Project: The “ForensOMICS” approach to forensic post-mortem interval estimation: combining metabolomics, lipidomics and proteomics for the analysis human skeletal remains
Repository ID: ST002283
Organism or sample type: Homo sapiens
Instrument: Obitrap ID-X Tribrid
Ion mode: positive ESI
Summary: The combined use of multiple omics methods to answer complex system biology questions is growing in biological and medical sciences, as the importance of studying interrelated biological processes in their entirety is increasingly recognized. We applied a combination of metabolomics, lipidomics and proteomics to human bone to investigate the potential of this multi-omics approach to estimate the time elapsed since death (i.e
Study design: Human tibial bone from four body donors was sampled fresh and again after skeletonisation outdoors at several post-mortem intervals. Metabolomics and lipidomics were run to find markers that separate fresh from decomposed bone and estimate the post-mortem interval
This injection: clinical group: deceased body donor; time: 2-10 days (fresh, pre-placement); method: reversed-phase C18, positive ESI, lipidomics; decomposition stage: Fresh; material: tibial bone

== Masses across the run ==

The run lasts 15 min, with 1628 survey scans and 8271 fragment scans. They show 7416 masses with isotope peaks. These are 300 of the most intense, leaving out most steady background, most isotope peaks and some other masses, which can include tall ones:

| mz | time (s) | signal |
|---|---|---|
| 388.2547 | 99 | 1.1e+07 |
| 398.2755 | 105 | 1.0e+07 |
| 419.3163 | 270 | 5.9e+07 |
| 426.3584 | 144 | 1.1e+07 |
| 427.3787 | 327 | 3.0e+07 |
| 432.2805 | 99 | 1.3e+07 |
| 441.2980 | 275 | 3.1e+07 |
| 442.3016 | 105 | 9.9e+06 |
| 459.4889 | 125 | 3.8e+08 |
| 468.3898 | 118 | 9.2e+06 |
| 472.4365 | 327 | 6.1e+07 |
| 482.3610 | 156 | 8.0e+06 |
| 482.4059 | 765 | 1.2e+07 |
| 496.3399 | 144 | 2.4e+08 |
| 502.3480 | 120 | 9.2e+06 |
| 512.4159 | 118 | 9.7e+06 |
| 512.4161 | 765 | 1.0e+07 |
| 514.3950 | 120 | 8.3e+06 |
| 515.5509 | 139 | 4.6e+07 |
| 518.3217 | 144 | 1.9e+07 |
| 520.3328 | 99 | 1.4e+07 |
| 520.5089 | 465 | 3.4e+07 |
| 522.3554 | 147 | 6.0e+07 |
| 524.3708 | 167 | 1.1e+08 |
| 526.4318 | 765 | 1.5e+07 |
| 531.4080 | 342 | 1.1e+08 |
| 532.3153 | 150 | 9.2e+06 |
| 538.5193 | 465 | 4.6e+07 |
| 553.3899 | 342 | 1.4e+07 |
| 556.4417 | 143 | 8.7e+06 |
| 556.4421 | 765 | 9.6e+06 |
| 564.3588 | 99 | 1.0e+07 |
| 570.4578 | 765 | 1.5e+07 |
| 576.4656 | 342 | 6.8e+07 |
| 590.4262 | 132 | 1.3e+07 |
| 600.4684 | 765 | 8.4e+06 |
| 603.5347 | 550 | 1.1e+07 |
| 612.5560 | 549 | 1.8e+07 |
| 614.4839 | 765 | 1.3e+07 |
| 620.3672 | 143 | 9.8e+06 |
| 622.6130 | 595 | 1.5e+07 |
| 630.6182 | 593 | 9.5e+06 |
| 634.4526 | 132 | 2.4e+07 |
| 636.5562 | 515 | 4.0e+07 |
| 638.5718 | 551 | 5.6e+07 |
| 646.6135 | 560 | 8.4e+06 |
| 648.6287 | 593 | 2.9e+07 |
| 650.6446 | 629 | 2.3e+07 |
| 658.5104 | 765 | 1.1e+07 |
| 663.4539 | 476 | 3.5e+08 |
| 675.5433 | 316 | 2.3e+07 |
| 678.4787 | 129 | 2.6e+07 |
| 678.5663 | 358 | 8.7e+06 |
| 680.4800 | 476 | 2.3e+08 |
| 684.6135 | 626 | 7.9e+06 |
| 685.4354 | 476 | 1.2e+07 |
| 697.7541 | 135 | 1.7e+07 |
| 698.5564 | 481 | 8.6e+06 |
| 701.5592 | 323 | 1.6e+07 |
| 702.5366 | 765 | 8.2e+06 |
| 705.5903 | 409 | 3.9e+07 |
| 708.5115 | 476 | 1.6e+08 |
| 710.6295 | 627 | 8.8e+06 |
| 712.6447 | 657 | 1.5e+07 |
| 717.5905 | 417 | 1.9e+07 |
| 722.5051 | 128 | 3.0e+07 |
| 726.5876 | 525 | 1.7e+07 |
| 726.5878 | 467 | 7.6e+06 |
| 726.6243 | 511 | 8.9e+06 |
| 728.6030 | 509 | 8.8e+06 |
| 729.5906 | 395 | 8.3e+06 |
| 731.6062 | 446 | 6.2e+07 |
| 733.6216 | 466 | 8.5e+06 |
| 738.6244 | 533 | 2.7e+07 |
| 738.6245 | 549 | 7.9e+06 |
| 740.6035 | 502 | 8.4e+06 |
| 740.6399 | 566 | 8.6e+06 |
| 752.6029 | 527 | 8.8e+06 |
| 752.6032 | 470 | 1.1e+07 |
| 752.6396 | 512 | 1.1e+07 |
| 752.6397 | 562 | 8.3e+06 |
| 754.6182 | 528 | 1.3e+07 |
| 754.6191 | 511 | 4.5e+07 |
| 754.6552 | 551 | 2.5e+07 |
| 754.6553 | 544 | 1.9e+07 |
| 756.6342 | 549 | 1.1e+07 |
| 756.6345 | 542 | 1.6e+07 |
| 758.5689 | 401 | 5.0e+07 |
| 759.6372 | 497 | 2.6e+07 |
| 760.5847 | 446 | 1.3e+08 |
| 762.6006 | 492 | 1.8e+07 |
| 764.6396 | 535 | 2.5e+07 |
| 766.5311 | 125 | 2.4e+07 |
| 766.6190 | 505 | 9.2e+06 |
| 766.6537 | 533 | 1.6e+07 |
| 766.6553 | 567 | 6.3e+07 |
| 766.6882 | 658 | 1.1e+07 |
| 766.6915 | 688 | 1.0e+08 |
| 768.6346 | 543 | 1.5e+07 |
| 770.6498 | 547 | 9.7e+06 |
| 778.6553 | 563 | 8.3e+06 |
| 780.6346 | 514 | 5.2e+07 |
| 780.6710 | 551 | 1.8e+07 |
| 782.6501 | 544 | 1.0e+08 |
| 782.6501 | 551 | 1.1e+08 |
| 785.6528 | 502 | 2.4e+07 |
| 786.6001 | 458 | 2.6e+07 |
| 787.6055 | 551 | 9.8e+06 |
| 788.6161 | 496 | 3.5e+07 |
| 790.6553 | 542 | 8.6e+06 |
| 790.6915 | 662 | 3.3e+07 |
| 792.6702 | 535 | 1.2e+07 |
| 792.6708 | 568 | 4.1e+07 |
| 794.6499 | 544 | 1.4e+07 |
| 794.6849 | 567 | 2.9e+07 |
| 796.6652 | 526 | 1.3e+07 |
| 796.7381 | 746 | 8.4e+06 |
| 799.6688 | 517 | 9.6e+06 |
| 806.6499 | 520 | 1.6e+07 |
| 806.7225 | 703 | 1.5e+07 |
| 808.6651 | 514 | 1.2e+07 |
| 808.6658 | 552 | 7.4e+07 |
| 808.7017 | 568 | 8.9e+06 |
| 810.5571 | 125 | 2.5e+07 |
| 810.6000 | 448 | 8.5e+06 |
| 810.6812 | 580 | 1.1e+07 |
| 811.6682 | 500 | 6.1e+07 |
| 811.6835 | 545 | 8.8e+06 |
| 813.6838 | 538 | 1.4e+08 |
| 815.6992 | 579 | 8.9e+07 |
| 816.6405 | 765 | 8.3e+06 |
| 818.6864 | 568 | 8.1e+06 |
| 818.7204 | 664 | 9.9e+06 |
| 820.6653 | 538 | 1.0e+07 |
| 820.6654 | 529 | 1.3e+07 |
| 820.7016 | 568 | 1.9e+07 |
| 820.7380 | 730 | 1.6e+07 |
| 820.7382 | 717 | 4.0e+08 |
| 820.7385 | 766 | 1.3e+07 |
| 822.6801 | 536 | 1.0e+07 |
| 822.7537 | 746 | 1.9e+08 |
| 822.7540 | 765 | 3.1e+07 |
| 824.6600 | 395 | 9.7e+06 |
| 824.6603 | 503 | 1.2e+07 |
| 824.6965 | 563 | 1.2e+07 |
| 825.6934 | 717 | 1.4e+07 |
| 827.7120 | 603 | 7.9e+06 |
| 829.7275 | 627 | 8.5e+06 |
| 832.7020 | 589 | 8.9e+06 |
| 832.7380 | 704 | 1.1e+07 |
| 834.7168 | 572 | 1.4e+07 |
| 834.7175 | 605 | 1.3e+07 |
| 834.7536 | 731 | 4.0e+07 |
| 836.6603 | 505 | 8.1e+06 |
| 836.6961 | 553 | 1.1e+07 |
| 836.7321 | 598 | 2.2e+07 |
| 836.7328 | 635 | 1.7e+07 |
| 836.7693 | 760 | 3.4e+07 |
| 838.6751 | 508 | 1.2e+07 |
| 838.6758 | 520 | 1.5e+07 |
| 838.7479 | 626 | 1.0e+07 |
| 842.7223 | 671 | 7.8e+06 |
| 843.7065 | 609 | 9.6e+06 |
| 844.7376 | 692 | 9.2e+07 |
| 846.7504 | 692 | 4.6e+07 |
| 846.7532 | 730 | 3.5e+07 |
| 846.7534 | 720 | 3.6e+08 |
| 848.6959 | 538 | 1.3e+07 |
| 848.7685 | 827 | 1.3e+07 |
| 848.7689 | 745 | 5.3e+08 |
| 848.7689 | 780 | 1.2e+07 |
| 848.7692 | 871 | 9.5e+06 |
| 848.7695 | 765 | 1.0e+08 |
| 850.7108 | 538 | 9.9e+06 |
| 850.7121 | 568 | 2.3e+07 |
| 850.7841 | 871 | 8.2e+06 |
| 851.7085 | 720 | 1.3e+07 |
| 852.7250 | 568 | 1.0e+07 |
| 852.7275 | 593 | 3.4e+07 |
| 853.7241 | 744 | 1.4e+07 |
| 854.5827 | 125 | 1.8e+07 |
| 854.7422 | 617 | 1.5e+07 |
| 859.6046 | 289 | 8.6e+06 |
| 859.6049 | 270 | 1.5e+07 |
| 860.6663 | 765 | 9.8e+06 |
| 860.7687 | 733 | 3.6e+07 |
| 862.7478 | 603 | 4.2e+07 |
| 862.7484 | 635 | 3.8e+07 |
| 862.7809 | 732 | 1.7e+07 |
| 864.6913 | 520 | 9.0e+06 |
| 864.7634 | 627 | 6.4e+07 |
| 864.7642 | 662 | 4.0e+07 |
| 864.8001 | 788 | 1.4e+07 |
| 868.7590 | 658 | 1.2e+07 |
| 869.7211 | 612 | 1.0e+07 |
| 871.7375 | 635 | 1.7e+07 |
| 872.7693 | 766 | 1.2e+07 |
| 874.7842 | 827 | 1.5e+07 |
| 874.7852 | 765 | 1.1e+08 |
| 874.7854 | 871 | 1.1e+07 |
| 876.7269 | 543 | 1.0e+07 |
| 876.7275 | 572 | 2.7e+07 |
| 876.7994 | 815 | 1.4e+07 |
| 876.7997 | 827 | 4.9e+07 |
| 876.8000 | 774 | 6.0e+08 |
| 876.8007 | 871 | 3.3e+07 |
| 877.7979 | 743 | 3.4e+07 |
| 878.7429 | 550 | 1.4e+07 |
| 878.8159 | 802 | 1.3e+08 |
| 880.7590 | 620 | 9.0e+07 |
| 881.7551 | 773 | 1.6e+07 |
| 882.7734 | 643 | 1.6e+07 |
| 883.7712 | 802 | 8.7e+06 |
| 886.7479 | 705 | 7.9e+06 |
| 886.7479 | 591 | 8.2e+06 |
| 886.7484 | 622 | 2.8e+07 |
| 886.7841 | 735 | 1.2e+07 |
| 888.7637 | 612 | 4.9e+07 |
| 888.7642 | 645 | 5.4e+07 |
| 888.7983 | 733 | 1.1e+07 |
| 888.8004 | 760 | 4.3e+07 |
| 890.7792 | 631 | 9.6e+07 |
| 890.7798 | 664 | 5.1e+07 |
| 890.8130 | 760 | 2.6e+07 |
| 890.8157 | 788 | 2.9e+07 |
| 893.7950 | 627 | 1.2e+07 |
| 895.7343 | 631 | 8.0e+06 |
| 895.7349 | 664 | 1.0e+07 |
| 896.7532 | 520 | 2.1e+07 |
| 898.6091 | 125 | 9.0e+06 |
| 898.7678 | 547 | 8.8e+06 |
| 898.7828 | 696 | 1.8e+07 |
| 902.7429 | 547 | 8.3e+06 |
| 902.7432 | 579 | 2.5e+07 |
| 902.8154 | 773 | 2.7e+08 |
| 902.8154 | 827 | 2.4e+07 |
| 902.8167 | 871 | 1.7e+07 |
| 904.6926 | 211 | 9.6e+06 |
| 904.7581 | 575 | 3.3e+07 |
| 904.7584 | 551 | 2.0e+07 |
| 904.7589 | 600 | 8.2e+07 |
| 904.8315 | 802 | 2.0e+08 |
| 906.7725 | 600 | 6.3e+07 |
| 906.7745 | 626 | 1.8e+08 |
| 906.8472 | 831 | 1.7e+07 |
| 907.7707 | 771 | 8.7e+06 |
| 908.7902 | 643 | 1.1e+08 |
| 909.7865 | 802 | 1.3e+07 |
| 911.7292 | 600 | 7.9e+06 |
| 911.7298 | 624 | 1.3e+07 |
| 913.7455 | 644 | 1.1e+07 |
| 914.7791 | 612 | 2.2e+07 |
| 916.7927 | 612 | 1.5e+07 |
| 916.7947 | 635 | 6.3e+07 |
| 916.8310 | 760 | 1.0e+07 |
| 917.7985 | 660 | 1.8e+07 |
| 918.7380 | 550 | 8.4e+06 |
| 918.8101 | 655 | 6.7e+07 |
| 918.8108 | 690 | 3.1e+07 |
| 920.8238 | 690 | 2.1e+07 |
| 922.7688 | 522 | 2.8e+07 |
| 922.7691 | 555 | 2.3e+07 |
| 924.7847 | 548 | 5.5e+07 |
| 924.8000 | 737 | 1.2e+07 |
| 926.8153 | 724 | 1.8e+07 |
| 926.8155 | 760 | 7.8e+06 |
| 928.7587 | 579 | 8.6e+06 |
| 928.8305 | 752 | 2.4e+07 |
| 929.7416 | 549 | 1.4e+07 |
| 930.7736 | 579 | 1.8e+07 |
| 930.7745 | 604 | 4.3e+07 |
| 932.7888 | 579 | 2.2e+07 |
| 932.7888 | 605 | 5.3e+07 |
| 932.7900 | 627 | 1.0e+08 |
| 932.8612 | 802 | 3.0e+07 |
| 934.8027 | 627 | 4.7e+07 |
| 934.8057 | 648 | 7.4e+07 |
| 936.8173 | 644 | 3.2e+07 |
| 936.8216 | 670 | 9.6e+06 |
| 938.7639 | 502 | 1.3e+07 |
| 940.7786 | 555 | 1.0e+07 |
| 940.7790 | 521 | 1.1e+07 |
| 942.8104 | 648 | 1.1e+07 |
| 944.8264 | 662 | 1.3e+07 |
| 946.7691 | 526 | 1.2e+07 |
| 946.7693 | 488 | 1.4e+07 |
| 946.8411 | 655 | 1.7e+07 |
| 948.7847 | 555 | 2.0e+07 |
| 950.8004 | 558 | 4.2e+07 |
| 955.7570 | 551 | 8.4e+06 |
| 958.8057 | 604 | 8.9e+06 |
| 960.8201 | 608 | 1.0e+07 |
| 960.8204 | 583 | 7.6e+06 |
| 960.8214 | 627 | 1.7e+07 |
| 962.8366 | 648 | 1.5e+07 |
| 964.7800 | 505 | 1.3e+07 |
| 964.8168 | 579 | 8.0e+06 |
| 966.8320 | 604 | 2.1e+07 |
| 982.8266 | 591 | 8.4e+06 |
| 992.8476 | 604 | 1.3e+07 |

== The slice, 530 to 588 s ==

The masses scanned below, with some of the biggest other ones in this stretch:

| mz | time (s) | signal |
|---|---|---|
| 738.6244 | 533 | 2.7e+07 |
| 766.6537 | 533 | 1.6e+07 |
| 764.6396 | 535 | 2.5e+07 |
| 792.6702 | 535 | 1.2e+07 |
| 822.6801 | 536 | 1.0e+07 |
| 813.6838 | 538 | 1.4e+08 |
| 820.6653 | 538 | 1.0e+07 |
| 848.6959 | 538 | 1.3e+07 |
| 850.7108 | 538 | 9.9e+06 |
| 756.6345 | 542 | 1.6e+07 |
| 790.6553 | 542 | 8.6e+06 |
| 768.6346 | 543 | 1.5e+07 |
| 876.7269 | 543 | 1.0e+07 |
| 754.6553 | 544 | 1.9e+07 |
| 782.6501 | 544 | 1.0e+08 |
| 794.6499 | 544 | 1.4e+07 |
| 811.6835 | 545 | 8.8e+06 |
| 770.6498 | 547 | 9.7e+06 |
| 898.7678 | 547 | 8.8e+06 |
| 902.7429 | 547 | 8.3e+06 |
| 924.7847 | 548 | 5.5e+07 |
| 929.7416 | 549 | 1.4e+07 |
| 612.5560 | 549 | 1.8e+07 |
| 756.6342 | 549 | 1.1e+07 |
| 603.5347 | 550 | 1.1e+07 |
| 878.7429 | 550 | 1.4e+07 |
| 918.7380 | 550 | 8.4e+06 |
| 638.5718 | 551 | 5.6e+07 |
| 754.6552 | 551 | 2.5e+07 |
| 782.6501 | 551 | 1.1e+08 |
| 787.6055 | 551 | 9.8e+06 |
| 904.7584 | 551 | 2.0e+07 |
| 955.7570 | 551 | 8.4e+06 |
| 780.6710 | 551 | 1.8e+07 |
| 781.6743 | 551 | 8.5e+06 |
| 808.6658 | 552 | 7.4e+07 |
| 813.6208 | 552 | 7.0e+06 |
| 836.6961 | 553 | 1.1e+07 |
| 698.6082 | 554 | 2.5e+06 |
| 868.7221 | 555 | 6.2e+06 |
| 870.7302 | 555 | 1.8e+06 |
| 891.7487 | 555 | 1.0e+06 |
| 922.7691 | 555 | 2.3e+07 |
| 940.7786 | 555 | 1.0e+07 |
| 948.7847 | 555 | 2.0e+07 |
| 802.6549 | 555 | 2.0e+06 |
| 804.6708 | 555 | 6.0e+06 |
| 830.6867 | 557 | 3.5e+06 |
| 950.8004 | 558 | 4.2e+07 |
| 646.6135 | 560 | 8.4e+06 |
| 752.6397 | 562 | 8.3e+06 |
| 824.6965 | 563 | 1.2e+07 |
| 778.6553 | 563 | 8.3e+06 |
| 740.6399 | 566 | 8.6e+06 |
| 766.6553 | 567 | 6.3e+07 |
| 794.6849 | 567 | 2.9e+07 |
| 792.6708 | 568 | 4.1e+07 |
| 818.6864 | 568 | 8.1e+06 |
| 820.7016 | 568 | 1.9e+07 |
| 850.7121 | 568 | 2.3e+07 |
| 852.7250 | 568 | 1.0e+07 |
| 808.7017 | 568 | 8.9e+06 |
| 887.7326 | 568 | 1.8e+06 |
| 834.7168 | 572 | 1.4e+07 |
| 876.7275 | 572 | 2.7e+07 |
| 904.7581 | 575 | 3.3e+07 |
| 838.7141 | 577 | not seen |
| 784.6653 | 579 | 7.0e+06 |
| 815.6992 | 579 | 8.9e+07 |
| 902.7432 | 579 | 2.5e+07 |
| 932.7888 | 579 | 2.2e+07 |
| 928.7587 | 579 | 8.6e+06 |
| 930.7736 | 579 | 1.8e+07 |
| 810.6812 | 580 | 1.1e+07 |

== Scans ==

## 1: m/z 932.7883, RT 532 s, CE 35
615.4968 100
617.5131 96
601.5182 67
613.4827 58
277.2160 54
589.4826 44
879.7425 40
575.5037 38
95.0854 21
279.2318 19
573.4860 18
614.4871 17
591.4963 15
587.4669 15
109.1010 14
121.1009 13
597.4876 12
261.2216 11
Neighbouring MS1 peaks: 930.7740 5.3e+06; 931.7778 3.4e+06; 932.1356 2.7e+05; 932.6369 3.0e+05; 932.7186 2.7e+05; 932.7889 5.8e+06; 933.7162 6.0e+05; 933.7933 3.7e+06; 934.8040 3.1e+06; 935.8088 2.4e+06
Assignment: C57H106NO8+; most likely C57H102O8 as [M+NH4]+. No structure assigned. Confidence 0.85.
Peak assignments: 879.7425 = C57H99O6+ (loss of 2 H2O + NH3); 617.5131 = C39H69O5+; 615.4968 = C39H67O5+; 601.5182 = C39H69O4+; 591.4963 = C37H67O5+; 589.4826 = C37H65O5+; 587.4669 = C37H63O5+; 575.5037 = C37H67O4+; 573.4860 = C37H65O4+; 279.2318 = C18H31O2+; 277.2160 = C18H29O2+; 261.2216 = C18H29O+; 121.1009 = C9H13+; 109.1010 = C8H13+; 95.0854 = C7H11+

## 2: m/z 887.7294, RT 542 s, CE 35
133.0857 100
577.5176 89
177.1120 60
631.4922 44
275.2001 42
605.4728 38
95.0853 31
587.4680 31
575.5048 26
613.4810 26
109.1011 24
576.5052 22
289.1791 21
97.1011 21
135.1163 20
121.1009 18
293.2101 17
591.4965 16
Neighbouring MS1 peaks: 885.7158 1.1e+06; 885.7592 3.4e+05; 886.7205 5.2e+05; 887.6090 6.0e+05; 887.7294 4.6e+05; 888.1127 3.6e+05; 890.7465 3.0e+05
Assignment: Tentative composition C55H99O8+. This ion alone may not settle the call. Confidence 0.70. The spectrum may be mixed.
Peak assignments: 631.4922 = C39H67O6+; 613.4810 = C39H65O5+; 591.4965 = C37H67O5+; 587.4680 = C37H63O5+; 577.5176 = C37H69O4+; 293.2101 = C18H29O3+; 289.1791 = C18H25O3+; 275.2001 = C18H27O2+; 135.1163 = C10H15+; 121.1009 = C9H13+; 109.1011 = C8H13+; 97.1011 = C7H13+; 95.0853 = C7H11+

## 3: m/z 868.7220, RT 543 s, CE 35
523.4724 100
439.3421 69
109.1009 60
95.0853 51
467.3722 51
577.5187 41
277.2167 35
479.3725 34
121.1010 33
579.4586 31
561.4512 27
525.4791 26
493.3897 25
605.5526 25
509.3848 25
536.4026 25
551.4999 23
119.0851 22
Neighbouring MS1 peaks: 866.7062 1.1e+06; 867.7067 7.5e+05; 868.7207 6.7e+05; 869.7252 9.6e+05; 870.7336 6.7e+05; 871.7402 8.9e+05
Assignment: Fragments with one fitting formula: 121.1010 C9H13+, 119.0851 C9H11+, 109.1009 C8H13+, 95.0853 C7H11+.

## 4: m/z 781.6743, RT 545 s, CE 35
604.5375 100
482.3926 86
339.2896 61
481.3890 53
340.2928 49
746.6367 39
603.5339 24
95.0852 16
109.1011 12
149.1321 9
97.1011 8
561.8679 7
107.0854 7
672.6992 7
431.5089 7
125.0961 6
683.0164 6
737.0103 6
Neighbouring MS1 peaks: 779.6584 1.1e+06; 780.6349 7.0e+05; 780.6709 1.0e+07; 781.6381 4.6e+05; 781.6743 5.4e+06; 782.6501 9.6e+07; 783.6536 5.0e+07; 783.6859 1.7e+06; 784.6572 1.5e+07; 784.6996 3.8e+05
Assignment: Tentative composition C47H90NO7+. What was isolated is the M+1 isotope of that ion.

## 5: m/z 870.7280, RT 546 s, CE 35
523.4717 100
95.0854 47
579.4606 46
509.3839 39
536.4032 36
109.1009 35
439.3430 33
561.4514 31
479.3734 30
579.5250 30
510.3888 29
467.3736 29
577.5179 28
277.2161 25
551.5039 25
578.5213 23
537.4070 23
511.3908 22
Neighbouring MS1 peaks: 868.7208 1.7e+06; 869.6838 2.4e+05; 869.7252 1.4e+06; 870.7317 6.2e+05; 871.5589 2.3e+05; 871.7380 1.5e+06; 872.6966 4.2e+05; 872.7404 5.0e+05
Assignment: Fragments with one fitting formula: 109.1009 C8H13+, 95.0854 C7H11+.

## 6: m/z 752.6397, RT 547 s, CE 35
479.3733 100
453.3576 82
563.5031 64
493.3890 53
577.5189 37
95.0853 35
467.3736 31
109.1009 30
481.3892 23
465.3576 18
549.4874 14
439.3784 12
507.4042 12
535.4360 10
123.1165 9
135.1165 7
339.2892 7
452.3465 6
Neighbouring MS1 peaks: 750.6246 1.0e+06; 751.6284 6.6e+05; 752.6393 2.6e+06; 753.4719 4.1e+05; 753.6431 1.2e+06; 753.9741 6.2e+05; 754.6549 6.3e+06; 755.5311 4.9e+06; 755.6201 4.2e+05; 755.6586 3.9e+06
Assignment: Tentative composition C45H86NO7+.
Peak assignments: 577.5189 = C37H69O4+; 563.5031 = C36H67O4+; 549.4874 = C35H65O4+; 535.4360 = C33H59O5+; 507.4042 = C31H55O5+; 493.3890 = C30H53O5+; 481.3892 = C29H53O5+; 479.3733 = C29H51O5+; 467.3736 = C28H51O5+; 465.3576 = C28H49O5+; 453.3576 = C27H49O5+; 439.3784 = C27H51O4+; 339.2892 = C21H39O3+; 135.1165 = C10H15+; 123.1165 = C9H15+; 109.1009 = C8H13+; 95.0853 = C7H11+

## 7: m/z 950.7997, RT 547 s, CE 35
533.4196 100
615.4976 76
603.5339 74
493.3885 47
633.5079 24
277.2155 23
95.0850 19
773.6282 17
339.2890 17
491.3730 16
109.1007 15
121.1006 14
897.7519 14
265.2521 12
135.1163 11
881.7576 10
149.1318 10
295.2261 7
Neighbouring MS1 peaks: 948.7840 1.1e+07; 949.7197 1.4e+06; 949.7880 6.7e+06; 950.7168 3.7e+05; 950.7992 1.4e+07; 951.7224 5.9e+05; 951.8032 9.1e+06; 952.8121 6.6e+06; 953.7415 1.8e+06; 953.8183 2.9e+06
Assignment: Tentative composition C57H108NO9+.
Peak assignments: 897.7519 = C57H101O7+ (loss of 2 H2O + NH3); 633.5079 = C39H69O6+; 603.5339 = C39H71O4+; 533.4196 = C33H57O5+; 493.3885 = C30H53O5+; 491.3730 = C30H51O5+; 339.2890 = C21H39O3+; 295.2261 = C18H31O3+; 277.2155 = C18H29O2+; 265.2521 = C18H33O+; 149.1318 = C11H17+; 135.1163 = C10H15+; 121.1006 = C9H13+; 109.1007 = C8H13+; 95.0850 = C7H11+

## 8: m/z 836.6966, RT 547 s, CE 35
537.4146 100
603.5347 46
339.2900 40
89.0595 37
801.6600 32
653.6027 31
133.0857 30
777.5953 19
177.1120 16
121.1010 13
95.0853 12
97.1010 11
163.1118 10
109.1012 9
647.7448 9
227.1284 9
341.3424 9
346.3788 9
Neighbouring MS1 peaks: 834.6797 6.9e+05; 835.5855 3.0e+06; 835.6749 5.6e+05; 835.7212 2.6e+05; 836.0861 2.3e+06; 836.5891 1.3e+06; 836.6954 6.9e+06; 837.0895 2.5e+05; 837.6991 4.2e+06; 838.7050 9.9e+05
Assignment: Tentative composition C50H94NO8+.
Peak assignments: 801.6600 = C50H89O7+ (loss of H2O + NH3); 603.5347 = C39H71O4+; 537.4146 = C32H57O6+; 339.2900 = C21H39O3+; 163.1118 = C11H15O+; 121.1010 = C9H13+; 109.1012 = C8H13+; 97.1010 = C7H13+; 95.0853 = C7H11+

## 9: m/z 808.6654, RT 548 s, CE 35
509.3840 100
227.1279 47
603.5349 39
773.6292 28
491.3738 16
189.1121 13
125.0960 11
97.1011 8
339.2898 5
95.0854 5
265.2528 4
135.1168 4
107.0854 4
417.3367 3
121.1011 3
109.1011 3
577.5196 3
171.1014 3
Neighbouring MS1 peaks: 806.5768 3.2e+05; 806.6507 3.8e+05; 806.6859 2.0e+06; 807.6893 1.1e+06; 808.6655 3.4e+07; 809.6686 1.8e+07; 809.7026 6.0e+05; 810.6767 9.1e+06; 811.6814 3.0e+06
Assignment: Tentative composition C48H90NO8+.
Peak assignments: 773.6292 = C48H85O7+ (loss of H2O + NH3); 603.5349 = C39H71O4+; 509.3840 = C30H53O6+; 491.3738 = C30H51O5+; 339.2898 = C21H39O3+; 265.2528 = C18H33O+; 227.1279 = C12H19O4+; 189.1121 = C9H17O4+; 125.0960 = C8H13O+; 97.1011 = C7H13+; 95.0854 = C7H11+

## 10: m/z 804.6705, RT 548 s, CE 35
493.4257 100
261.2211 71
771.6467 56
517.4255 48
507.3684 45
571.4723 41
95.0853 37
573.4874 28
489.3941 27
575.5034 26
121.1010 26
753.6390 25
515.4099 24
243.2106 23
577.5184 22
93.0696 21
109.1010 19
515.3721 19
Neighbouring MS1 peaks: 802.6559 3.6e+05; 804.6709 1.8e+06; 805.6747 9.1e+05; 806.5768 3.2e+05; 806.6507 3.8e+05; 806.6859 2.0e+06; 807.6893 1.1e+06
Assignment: Tentative composition C49H90NO7+.
Peak assignments: 577.5184 = C37H69O4+; 575.5034 = C37H67O4+; 573.4874 = C37H65O4+; 571.4723 = C37H63O4+; 517.4255 = C33H57O4+; 515.4099 = C33H55O4+; 507.3684 = C30H51O6+; 493.4257 = C31H57O4+; 489.3941 = C31H53O4+; 261.2211 = C18H29O+; 243.2106 = C18H27+; 121.1010 = C9H13+; 109.1010 = C8H13+; 95.0853 = C7H11+; 93.0696 = C7H9+

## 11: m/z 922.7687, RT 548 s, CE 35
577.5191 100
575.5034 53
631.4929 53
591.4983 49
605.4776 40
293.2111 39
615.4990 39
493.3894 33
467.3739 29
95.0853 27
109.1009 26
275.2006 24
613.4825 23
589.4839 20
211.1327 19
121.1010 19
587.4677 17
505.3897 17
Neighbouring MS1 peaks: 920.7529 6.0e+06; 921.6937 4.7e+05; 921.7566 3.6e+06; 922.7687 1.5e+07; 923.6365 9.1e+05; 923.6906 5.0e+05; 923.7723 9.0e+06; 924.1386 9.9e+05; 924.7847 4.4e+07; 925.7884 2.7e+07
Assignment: Tentative composition C55H104NO9+.
Peak assignments: 605.4776 = C37H65O6+; 591.4983 = C37H67O5+; 589.4839 = C37H65O5+; 577.5191 = C37H69O4+; 575.5034 = C37H67O4+; 493.3894 = C30H53O5+; 467.3739 = C28H51O5+; 293.2111 = C18H29O3+; 275.2006 = C18H27O2+; 211.1327 = C12H19O3+; 121.1010 = C9H13+; 109.1009 = C8H13+; 95.0853 = C7H11+

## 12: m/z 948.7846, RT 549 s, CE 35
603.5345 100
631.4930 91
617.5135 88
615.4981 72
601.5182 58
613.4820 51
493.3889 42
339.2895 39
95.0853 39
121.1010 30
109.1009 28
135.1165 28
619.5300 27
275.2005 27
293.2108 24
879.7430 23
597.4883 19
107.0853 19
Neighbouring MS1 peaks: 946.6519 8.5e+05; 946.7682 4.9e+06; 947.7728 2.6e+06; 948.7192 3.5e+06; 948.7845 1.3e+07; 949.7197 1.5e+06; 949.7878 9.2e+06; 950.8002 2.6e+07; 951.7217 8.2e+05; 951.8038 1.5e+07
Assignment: Tentative composition C57H106NO9+.
Peak assignments: 631.4930 = C39H67O6+; 619.5300 = C39H71O5+; 617.5135 = C39H69O5+; 615.4981 = C39H67O5+; 603.5345 = C39H71O4+; 601.5182 = C39H69O4+; 493.3889 = C30H53O5+; 339.2895 = C21H39O3+; 293.2108 = C18H29O3+; 275.2005 = C18H27O2+; 135.1165 = C10H15+; 121.1010 = C9H13+; 109.1009 = C8H13+; 107.0853 = C8H11+; 95.0853 = C7H11+

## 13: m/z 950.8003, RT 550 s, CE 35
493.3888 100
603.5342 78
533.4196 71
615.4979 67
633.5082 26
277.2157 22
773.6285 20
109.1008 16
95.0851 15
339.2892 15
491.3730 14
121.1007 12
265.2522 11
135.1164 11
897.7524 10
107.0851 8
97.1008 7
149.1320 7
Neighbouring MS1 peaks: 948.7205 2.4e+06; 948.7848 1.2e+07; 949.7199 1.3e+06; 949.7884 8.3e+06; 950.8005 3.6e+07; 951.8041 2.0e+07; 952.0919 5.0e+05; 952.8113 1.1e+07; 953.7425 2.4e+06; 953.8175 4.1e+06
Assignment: Tentative composition C57H108NO9+.
Peak assignments: 897.7524 = C57H101O7+ (loss of 2 H2O + NH3); 633.5082 = C39H69O6+; 603.5342 = C39H71O4+; 533.4196 = C33H57O5+; 493.3888 = C30H53O5+; 491.3730 = C30H51O5+; 339.2892 = C21H39O3+; 277.2157 = C18H29O2+; 265.2522 = C18H33O+; 149.1320 = C11H17+; 135.1164 = C10H15+; 121.1007 = C9H13+; 109.1008 = C8H13+; 107.0851 = C8H11+; 97.1008 = C7H13+; 95.0851 = C7H11+

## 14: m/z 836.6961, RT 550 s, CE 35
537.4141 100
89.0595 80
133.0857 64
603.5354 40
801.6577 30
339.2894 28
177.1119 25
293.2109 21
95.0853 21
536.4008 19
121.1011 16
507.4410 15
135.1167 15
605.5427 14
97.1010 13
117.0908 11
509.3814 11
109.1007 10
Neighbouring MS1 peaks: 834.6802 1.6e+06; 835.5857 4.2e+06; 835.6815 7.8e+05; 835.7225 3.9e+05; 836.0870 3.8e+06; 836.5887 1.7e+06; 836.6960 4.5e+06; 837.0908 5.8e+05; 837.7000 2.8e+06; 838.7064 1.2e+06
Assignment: Tentative composition C50H94NO8+. The spectrum may be mixed.
Peak assignments: 801.6577 = C50H89O7+ (loss of H2O + NH3); 603.5354 = C39H71O4+; 537.4141 = C32H57O6+; 509.3814 = C30H53O6+; 507.4410 = C32H59O4+; 339.2894 = C21H39O3+; 293.2109 = C18H29O3+; 135.1167 = C10H15+; 121.1011 = C9H13+; 117.0908 = C6H13O2+; 109.1007 = C8H13+; 97.1010 = C7H13+; 95.0853 = C7H11+

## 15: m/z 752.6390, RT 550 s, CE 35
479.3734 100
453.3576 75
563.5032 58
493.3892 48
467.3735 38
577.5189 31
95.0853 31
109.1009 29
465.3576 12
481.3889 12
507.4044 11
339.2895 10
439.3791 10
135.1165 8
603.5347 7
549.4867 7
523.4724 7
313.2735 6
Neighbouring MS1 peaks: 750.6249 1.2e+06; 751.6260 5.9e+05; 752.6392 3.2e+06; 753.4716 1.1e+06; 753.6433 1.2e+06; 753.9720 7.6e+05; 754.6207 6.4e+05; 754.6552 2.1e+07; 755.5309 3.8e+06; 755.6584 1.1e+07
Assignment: Tentative composition C45H86NO7+.
Peak assignments: 603.5347 = C39H71O4+; 577.5189 = C37H69O4+; 563.5032 = C36H67O4+; 549.4867 = C35H65O4+; 523.4724 = C33H63O4+; 507.4044 = C31H55O5+; 493.3892 = C30H53O5+; 481.3889 = C29H53O5+; 479.3734 = C29H51O5+; 467.3735 = C28H51O5+; 465.3576 = C28H49O5+; 453.3576 = C27H49O5+; 439.3791 = C27H51O4+; 339.2895 = C21H39O3+; 313.2735 = C19H37O3+; 135.1165 = C10H15+; 109.1009 = C8H13+; 95.0853 = C7H11+

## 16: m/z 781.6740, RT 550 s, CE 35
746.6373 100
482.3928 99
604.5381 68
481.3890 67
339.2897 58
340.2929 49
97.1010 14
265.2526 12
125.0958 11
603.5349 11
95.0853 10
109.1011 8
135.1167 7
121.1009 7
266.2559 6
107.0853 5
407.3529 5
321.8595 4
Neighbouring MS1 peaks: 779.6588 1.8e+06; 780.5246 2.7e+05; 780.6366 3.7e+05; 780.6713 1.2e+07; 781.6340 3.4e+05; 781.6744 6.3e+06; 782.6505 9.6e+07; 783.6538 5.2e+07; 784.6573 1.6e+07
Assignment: C47H90NO7+; most likely C47H86O7 as [M+NH4]+. No structure assigned. Confidence 0.91. Likely class: Glycerolipids. What was isolated is the M+1 isotope of that ion.

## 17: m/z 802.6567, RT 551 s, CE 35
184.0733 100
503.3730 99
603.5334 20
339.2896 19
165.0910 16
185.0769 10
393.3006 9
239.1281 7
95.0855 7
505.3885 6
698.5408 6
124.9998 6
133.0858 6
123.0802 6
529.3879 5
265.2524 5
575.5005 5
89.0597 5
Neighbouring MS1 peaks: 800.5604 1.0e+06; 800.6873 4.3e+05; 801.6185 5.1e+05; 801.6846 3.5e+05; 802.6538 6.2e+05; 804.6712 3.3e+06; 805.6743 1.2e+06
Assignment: Fragments with one fitting formula: 165.0910 C10H13O2+, 123.0802 C8H11O+, 95.0855 C7H11+.

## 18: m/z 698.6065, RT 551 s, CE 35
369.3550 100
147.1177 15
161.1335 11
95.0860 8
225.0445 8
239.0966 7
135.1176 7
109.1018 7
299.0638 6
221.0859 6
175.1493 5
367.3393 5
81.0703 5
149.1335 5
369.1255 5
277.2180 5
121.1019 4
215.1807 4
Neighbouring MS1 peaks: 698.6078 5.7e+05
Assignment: Tentative composition C45H80NO4+. A better scan would help confirm this.

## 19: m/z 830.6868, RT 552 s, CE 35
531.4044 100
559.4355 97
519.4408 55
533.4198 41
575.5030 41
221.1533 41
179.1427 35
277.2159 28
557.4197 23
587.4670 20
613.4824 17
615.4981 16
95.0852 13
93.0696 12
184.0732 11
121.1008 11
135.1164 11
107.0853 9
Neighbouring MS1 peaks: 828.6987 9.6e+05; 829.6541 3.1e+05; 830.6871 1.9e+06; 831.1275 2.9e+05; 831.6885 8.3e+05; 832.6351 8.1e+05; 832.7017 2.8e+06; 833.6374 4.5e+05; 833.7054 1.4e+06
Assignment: C51H92NO7+; most likely C51H88O7 as [M+NH4]+. No structure assigned. Confidence 0.80. Likely class: Glycerolipids.
Peak assignments: 615.4981 = C39H67O5+; 613.4824 = C39H65O5+; 587.4670 = C37H63O5+; 575.5030 = C37H67O4+; 559.4355 = C35H59O5+; 557.4197 = C35H57O5+; 533.4198 = C33H57O5+; 531.4044 = C33H55O5+; 519.4408 = C33H59O4+; 277.2159 = C18H29O2+; 221.1533 = C14H21O2+; 179.1427 = C12H19O+; 135.1164 = C10H15+; 121.1008 = C9H13+; 107.0853 = C8H11+; 95.0852 = C7H11+; 93.0696 = C7H9+

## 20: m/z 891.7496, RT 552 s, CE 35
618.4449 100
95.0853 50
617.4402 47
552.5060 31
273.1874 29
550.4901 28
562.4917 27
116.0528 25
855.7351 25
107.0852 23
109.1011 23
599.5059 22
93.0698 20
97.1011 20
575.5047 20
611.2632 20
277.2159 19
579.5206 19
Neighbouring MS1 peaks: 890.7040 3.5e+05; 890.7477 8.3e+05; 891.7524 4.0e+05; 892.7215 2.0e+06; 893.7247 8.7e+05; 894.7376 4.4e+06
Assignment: Tentative composition C50H104N2O8P+. This ion alone may not settle the call.

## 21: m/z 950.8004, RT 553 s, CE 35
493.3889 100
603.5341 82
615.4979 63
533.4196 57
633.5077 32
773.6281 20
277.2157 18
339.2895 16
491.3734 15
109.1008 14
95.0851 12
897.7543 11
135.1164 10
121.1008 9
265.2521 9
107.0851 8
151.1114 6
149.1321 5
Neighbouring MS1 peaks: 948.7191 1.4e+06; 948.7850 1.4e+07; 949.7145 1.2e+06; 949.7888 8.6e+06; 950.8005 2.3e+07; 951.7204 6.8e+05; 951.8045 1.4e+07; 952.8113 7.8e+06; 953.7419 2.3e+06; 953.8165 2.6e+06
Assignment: Tentative composition C57H108NO9+.
Peak assignments: 897.7543 = C57H101O7+ (loss of 2 H2O + NH3); 633.5077 = C39H69O6+; 603.5341 = C39H71O4+; 533.4196 = C33H57O5+; 493.3889 = C30H53O5+; 491.3734 = C30H51O5+; 339.2895 = C21H39O3+; 277.2157 = C18H29O2+; 265.2521 = C18H33O+; 151.1114 = C10H15O+; 149.1321 = C11H17+; 135.1164 = C10H15+; 121.1008 = C9H13+; 109.1008 = C8H13+; 107.0851 = C8H11+; 95.0851 = C7H11+

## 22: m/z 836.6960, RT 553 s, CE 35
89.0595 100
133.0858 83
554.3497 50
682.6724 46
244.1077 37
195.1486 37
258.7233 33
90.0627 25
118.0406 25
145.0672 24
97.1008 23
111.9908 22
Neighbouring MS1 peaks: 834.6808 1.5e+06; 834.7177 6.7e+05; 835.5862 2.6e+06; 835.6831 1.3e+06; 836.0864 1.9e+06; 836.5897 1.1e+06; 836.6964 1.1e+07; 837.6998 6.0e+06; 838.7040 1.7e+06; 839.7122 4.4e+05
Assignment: Tentative composition C50H94NO8+. A better scan would help confirm this.

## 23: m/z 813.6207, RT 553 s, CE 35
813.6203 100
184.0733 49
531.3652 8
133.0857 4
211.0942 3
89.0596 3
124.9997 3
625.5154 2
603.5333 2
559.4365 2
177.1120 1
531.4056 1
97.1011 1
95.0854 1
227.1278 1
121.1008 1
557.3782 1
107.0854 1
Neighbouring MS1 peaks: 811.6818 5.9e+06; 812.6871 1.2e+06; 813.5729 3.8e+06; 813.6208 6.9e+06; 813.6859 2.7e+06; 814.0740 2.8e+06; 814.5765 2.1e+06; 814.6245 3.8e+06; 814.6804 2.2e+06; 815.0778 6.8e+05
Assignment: Fragments with one fitting formula: 89.0596 C4H9O2+. The spectrum may be mixed.

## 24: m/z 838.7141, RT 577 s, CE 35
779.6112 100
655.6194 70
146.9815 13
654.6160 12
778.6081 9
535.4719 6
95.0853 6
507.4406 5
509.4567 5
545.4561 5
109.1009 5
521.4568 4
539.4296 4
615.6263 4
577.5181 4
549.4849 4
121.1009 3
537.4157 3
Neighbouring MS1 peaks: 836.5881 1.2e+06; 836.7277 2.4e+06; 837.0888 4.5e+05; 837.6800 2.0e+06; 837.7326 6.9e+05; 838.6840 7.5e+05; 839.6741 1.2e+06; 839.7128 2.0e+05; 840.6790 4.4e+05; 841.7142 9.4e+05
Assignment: Tentative composition C50H96NO8+. A better scan would help confirm this.

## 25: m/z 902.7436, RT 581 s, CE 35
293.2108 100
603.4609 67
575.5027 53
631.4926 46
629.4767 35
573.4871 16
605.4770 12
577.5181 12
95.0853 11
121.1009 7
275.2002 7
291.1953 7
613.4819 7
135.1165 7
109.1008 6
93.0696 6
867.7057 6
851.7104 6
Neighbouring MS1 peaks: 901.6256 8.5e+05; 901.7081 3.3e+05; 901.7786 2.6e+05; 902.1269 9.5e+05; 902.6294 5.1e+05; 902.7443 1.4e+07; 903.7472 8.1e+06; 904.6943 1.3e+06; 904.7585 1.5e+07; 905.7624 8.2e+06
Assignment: Tentative: TG 52:5;O2 (C55H96O8, [M+NH4]+).
Peak assignments: 631.4926 = C39H67O6+; 575.5027 = C37H67O4+; 293.2108 = C18H29O3+

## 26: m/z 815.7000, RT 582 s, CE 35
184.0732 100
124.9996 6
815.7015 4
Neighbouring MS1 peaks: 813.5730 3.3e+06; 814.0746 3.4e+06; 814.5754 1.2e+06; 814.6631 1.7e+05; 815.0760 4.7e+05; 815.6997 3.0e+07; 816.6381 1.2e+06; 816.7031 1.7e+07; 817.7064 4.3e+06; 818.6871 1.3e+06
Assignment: C47H96N2O6P+; most likely C47H95N2O6P as [M+H]+. No structure assigned. Confidence 0.91. Likely class: Sphingolipids.
Peak assignments: 815.7015 = C47H96N2O6P+ (precursor); 184.0732 = C5H15NO4P+; 124.9996 = C2H6O4P+

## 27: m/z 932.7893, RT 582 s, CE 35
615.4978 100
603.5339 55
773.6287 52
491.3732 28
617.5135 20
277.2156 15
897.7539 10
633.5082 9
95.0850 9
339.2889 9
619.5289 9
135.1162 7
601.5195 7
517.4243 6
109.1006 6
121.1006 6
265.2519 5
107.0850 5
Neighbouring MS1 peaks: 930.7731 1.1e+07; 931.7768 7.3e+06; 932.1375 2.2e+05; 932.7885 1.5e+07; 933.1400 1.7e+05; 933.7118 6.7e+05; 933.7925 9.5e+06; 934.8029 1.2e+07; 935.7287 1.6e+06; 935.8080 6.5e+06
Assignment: Tentative composition C57H106NO8+.
Peak assignments: 897.7539 = C57H101O7+ (loss of H2O + NH3); 773.6287 = C48H85O7+; 633.5082 = C39H69O6+; 619.5289 = C39H71O5+; 617.5135 = C39H69O5+; 615.4978 = C39H67O5+; 603.5339 = C39H71O4+; 601.5195 = C39H69O4+; 517.4243 = C33H57O4+; 491.3732 = C30H51O5+; 339.2889 = C21H39O3+; 277.2156 = C18H29O2+; 265.2519 = C18H33O+; 135.1162 = C10H15+; 121.1006 = C9H13+; 109.1006 = C8H13+; 107.0850 = C8H11+; 95.0850 = C7H11+

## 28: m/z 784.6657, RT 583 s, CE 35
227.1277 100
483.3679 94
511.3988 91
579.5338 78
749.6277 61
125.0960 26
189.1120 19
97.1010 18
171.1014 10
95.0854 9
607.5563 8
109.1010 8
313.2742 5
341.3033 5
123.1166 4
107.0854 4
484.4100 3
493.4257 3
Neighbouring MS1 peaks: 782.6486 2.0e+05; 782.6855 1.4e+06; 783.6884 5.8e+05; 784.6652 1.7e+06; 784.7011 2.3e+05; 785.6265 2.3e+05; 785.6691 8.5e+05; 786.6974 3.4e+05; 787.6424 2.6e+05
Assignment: Tentative composition C46H90NO8+.
Peak assignments: 749.6277 = C46H85O7+ (loss of H2O + NH3); 579.5338 = C37H71O4+; 511.3988 = C30H55O6+; 483.3679 = C28H51O6+; 341.3033 = C21H41O3+; 313.2742 = C19H37O3+; 227.1277 = C12H19O4+; 189.1120 = C9H17O4+; 171.1014 = C9H15O3+; 125.0960 = C8H13O+; 123.1166 = C9H15+; 109.1010 = C8H13+; 107.0854 = C8H11+; 97.1010 = C7H13+; 95.0854 = C7H11+

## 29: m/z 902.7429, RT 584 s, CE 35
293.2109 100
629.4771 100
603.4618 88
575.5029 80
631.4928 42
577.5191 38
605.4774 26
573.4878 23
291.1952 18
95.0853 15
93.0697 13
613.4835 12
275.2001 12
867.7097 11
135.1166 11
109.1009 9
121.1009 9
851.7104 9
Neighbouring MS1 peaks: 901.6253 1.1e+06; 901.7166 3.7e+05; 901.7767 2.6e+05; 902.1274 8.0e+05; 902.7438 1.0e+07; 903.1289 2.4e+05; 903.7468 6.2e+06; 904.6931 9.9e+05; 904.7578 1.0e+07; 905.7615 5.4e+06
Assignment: Tentative: TG 52:5;O2 (C55H96O8, [M+NH4]+). Only the total of carbons and double bonds is known. Compound class: triacylglycerol.
Peak assignments: 631.4928 = C39H67O6+; 629.4771 = C39H65O6+; 605.4774 = C37H65O6+; 575.5029 = C37H67O4+; 293.2109 = C18H29O3+

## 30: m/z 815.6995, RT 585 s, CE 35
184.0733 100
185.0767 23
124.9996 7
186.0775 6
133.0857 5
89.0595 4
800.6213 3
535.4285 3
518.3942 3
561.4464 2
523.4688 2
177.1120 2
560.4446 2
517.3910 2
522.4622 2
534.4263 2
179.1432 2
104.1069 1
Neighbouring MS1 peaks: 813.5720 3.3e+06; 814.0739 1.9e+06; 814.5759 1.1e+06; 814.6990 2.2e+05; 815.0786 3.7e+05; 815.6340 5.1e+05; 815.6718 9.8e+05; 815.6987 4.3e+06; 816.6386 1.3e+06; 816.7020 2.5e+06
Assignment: Fragments are those of a sphingomyelin. Mass fits SM 42:1;O2, C47H95N2O6P, as [M+H]+.
Peak assignments: 184.0733 = C5H15NO4P+; 124.9996 = C2H6O4P+

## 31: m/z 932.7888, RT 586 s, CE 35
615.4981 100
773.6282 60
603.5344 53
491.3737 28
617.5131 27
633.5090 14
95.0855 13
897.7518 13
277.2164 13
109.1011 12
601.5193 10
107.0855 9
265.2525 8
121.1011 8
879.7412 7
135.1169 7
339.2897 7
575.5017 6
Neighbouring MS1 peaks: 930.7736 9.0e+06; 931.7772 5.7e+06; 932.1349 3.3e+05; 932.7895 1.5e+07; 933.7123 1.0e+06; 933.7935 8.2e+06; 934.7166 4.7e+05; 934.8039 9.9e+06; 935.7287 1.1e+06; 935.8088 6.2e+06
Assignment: Tentative composition C57H106NO8+.
Peak assignments: 897.7518 = C57H101O7+ (loss of H2O + NH3); 879.7412 = C57H99O6+ (loss of 2 H2O + NH3); 773.6282 = C48H85O7+; 633.5090 = C39H69O6+; 617.5131 = C39H69O5+; 615.4981 = C39H67O5+; 603.5344 = C39H71O4+; 601.5193 = C39H69O4+; 575.5017 = C37H67O4+; 491.3737 = C30H51O5+; 339.2897 = C21H39O3+; 277.2164 = C18H29O2+; 265.2525 = C18H33O+; 135.1169 = C10H15+; 121.1011 = C9H13+; 109.1011 = C8H13+; 107.0855 = C8H11+; 95.0855 = C7H11+

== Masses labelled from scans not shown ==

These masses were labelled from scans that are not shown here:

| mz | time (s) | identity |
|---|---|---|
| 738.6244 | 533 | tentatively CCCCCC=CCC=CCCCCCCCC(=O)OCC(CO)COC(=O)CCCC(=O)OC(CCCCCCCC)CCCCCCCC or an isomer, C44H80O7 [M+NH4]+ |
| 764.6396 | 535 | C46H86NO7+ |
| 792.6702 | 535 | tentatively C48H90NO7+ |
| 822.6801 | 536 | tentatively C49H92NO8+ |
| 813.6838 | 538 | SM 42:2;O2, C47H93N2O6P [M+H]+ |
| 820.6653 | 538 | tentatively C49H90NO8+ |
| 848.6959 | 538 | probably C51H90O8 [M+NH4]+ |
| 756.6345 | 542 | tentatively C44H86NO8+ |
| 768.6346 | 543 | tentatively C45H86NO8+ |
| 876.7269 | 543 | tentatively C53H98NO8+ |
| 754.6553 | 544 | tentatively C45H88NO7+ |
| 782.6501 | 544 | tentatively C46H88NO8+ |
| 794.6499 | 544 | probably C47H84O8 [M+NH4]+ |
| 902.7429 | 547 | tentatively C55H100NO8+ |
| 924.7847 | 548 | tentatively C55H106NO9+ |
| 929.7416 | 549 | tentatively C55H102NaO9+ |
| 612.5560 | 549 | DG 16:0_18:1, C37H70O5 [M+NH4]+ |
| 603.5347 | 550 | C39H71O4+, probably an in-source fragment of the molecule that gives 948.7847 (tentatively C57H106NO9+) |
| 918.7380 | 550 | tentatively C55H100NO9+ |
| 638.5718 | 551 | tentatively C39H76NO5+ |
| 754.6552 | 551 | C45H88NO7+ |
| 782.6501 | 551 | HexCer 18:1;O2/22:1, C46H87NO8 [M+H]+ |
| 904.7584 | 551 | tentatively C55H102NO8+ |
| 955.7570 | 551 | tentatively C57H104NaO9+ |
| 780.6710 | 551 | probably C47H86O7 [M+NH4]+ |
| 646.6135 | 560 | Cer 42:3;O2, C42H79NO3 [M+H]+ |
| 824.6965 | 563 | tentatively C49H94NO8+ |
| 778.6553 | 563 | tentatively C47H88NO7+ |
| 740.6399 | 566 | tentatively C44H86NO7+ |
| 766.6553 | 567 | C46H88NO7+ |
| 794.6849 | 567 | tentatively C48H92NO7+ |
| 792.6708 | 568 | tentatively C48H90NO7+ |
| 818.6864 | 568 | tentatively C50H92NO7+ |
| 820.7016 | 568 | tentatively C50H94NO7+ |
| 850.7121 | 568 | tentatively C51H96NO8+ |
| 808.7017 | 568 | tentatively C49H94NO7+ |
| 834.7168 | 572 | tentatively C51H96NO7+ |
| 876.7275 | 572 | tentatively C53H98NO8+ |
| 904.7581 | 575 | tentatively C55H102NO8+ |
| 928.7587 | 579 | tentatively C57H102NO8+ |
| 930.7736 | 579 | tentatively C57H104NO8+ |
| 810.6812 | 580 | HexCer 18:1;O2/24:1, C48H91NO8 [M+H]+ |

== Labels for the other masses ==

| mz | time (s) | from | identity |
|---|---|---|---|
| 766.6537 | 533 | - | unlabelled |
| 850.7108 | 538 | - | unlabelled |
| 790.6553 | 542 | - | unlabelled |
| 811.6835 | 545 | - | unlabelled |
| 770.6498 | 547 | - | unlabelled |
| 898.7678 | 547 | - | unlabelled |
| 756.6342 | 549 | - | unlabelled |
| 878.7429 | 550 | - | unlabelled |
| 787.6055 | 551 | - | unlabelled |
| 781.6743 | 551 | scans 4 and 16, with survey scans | probably an isotope peak of 780.6710 |
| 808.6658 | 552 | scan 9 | tentatively C48H90NO8+ |
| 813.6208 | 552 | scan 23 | unlabelled |
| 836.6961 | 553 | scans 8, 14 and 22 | tentatively C50H94NO8+ |
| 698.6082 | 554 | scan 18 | tentatively C45H80NO4+ |
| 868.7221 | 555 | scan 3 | unlabelled |
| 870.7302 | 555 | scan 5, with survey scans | probably an isotope peak of 868.7221 |
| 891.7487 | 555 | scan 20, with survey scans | probably an isotope peak of 890.7450, and not the ion that its scan alone suggests |
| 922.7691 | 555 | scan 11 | tentatively C55H104NO9+ |
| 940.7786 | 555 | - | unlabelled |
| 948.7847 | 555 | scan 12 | tentatively C57H106NO9+ |
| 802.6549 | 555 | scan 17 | unlabelled |
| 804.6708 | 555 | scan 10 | tentatively C49H90NO7+ |
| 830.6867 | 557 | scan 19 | probably C51H88O7 [M+NH4]+ |
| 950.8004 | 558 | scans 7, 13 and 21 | tentatively C57H108NO9+ |
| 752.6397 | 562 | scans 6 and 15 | tentatively C45H86NO7+ |
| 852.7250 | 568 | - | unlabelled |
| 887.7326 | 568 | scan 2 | tentatively C55H99O8+ (the spectrum may be mixed) |
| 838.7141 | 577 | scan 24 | tentatively C50H96NO8+ (not in the survey scan, so doubtful) |
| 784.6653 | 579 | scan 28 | tentatively C46H90NO8+ |
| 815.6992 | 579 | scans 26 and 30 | SM 42:1;O2, C47H95N2O6P [M+H]+ |
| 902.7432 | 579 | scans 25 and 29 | tentatively TG 52:5;O2 or an isomer, C55H96O8 [M+NH4]+ |
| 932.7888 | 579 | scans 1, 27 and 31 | probably C57H102O8 [M+NH4]+ |